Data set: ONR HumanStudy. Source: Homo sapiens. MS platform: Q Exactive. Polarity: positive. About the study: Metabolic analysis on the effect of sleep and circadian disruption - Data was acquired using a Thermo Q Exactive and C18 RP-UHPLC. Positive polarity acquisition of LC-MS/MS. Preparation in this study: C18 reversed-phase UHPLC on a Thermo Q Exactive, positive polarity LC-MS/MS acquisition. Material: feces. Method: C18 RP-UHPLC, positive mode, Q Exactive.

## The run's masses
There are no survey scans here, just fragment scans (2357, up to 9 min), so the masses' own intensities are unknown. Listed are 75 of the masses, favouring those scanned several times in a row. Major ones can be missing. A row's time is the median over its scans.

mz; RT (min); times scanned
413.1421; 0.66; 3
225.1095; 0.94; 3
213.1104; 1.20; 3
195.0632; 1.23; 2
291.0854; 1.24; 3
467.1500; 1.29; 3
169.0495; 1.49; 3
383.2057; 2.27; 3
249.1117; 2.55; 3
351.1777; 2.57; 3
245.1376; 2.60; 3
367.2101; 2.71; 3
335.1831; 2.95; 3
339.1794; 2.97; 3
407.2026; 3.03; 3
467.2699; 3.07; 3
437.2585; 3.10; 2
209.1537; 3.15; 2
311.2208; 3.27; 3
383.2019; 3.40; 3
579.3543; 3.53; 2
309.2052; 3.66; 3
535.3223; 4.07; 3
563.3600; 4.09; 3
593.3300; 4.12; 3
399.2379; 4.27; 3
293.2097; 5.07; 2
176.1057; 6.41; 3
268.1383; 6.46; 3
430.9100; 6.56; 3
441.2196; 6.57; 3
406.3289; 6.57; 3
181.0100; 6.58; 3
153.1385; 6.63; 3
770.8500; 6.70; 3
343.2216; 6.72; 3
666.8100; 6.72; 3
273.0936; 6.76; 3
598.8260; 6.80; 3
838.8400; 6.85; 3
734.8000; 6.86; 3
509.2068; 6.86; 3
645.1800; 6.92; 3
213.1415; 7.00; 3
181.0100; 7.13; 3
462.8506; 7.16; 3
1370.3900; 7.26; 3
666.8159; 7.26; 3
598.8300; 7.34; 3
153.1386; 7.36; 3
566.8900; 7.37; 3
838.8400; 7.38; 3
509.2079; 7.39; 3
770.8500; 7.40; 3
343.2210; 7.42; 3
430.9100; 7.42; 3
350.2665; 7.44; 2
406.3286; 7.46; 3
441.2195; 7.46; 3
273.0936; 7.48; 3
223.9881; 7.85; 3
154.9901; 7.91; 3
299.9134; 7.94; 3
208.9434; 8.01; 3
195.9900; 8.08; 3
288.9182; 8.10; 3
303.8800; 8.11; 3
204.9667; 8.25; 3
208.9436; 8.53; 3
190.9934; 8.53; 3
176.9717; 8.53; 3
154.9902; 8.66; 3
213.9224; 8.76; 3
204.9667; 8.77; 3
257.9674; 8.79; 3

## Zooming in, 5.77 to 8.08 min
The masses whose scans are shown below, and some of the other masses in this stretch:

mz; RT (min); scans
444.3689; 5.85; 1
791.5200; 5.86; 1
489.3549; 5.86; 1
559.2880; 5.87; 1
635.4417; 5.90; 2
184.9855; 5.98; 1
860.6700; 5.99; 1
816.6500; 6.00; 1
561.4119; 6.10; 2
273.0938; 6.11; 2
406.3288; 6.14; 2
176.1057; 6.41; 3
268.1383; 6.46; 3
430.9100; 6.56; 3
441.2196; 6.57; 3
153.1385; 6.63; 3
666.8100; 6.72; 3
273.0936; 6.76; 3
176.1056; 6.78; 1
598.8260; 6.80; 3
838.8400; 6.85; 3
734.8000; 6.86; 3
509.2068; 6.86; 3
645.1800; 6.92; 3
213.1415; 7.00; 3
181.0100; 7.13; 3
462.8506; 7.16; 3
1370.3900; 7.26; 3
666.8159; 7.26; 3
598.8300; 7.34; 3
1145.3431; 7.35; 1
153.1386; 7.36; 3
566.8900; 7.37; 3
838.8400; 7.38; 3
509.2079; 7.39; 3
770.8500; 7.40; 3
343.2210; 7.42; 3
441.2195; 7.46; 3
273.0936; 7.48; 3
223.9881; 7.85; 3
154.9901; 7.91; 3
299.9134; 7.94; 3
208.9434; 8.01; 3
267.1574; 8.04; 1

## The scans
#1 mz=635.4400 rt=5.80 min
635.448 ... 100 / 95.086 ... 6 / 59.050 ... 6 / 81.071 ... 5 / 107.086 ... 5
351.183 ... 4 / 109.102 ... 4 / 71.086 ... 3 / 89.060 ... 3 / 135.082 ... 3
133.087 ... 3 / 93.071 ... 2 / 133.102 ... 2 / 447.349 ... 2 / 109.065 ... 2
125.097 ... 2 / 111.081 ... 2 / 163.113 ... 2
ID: Fragments with one fitting formula: 109.102 C8H13+, 107.086 C8H11+, 95.086 C7H11+, 81.071 C6H9+, 59.050 C3H7O+. No formula scored well. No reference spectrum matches.

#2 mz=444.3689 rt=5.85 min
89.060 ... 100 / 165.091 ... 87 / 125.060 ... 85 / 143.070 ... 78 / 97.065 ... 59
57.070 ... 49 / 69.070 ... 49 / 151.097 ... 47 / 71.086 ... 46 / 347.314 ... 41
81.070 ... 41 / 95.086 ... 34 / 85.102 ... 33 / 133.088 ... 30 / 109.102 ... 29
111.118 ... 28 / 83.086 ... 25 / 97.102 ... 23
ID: Peaks explained: 165.091 C10H13O2+, 143.070 C7H11O3+, 125.060 C7H9O2+. Ion formula probably C25H50NO5+. (p = 0.89)

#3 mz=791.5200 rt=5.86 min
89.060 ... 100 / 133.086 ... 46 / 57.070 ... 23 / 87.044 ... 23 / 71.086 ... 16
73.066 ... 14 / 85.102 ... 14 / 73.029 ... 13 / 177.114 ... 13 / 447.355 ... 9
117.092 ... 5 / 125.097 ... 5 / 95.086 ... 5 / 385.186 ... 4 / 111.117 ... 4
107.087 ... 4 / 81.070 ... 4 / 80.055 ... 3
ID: Fragments with one fitting formula: 89.060 C4H9O2+, 87.044 C4H7O2+, 73.066 C4H9O+, 71.086 C5H11+, 57.070 C4H9+. No formula scored well. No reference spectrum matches.

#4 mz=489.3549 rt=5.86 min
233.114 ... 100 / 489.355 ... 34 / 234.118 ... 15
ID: Ion formula probably C28H50NaO5+. (p = 0.58)

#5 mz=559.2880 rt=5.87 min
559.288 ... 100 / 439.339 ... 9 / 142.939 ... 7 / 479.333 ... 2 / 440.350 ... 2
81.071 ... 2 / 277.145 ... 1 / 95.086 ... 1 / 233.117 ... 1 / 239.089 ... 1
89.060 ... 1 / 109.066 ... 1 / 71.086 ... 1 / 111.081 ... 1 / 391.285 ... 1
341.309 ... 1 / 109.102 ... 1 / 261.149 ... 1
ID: Mass differences fit SO3 to 479.333. Fragments with one fitting formula: 109.102 C8H13+, 95.086 C7H11+, 89.060 C4H9O2+, 81.071 C6H9+, 71.086 C5H11+. No formula scored well. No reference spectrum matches.

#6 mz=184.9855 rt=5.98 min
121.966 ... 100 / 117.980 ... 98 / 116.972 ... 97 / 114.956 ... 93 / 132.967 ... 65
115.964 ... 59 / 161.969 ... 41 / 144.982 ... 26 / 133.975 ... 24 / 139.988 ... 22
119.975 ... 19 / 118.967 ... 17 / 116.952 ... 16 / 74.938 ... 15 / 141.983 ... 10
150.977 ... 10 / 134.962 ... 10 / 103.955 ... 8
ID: Likely inorganic or metal-containing ion. (p = 0.80)

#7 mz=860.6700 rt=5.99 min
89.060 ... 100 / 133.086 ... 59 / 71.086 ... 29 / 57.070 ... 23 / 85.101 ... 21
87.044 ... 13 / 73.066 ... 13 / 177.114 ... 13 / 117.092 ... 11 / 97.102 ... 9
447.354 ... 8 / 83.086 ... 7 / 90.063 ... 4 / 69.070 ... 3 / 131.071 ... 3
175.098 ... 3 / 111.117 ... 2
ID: Tentatively CCCCCCCCCCCCCCCCCCOCCOCCOCCOCCOCCOCCOCCOCCOCCOCCOCCOCCOCCO or a related isomer (C44H90O14, [M+NH4]+). (p = 0.58) Class: Organooxygen compounds.

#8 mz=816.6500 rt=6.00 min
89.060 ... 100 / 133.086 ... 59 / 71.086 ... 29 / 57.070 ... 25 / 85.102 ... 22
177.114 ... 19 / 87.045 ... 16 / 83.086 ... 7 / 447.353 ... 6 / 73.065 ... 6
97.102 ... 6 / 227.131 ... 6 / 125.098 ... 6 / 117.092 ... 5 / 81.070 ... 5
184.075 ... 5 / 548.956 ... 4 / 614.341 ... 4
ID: Fragments with one fitting formula: 89.060 C4H9O2+, 87.045 C4H7O2+, 85.102 C6H13+, 71.086 C5H11+, 57.070 C4H9+. No formula scored well. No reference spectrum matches.

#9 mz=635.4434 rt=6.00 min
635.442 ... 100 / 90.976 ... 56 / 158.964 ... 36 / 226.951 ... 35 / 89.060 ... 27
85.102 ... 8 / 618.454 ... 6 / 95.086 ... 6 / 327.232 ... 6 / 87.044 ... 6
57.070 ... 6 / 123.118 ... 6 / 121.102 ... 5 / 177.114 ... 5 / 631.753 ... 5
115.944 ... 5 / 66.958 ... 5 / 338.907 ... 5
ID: Fragments with one fitting formula: 95.086 C7H11+, 89.060 C4H9O2+, 87.044 C4H7O2+, 85.102 C6H13+, 57.070 C4H9+. No formula scored well. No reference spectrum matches.

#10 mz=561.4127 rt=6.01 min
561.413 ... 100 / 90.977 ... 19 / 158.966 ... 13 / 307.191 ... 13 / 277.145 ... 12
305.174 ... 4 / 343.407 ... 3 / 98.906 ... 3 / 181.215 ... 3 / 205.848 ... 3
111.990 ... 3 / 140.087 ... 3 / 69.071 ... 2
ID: Ion formula probably C32H58NaO6+. This ion alone may not settle the call.

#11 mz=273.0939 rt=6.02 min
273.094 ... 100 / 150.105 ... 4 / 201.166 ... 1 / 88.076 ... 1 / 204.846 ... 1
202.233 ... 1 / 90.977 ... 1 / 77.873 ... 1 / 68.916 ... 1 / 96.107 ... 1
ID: Ion formula probably C10H18NaO7+. This ion alone may not settle the call.

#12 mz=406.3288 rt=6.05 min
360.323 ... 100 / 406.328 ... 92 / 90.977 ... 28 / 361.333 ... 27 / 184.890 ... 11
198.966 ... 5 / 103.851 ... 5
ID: Mass differences fit CH2O2 to 360.323. Ion formula probably C25H44NO3+. This scan alone may not settle the call. (p = 0.77).
Candidates for C25H43NO3 [M+H]+, with the chance of each:
2-amino-3-(4-hexadecoxyphenyl)propanoic acid, CCCCCCCCCCCCCCCCOc1ccc(CC(N)C(=O)O)cc1 (14%)
2-(hexadecylamino)-3-(4-hydroxyphenyl)propanoic acid, CCCCCCCCCCCCCCCCNC(Cc1ccc(O)cc1)C(=O)O (7%)
none of these (79%)

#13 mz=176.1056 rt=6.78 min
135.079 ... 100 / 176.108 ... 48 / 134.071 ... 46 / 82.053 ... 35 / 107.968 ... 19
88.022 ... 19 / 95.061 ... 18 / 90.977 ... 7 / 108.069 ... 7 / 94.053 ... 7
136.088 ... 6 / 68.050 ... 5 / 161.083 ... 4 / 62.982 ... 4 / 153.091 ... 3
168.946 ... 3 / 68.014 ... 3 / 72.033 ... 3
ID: Composition C9H15NNaO+; not identified further. This ion alone may not settle the call. (p = 0.93)

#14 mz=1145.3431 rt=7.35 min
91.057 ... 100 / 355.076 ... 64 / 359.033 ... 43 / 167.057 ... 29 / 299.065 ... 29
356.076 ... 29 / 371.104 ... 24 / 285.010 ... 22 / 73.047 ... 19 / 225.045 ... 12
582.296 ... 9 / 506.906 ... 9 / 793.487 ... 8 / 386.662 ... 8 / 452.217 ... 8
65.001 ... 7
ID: Likely siloxane background ion. (p = 0.95)

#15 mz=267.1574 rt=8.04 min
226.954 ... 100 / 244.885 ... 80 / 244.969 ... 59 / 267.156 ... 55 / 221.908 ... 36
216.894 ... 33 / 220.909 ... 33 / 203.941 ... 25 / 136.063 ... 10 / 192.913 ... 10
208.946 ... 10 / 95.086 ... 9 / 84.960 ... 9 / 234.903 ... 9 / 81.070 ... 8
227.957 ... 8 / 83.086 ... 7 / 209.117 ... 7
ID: Fragments with one fitting formula: 95.086 C7H11+, 83.086 C6H11+, 81.070 C6H9+. No formula scored well. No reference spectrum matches.

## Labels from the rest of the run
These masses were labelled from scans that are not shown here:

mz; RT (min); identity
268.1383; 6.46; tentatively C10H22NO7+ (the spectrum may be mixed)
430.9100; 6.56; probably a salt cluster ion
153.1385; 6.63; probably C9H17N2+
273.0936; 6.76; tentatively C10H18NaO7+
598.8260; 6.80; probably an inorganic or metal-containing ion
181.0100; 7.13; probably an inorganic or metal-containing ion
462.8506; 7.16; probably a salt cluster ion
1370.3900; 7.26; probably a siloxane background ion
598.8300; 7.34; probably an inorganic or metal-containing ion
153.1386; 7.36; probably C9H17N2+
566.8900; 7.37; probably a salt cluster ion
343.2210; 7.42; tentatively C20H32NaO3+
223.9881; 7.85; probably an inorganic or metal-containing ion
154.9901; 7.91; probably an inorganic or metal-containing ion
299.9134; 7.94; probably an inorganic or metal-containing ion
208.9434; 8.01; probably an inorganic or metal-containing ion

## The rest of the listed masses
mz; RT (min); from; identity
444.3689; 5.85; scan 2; tentatively C25H50NO5+
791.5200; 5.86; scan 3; unknown
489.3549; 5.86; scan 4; tentatively C28H50NaO5+
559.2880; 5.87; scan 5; unknown
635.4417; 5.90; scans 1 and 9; unknown
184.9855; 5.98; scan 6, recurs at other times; probably an inorganic or metal-containing ion (perhaps background, or a peak's tail)
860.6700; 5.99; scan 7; tentatively CCCCCCCCCCCCCCCCCCOCCOCCOCCOCCOCCOCCOCCOCCOCCOCCOCCOCCOCCO or an isomer, C44H90O14 [M+NH4]+, usually a lab contaminant
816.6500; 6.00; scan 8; unknown
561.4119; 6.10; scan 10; tentatively C32H58NaO6+
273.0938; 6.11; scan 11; tentatively C10H18NaO7+
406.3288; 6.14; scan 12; tentatively C25H44NO3+
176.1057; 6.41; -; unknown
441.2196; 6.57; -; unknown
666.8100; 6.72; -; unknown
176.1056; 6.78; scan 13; probably C9H15NNaO+
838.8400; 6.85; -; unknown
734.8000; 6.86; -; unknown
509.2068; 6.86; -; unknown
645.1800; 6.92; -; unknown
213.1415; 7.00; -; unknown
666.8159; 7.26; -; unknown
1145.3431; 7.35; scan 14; probably a siloxane background ion
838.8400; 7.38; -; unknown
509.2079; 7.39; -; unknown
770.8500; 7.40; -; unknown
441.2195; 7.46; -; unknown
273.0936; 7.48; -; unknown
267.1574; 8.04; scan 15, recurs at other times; unknown (perhaps background, or a peak's tail)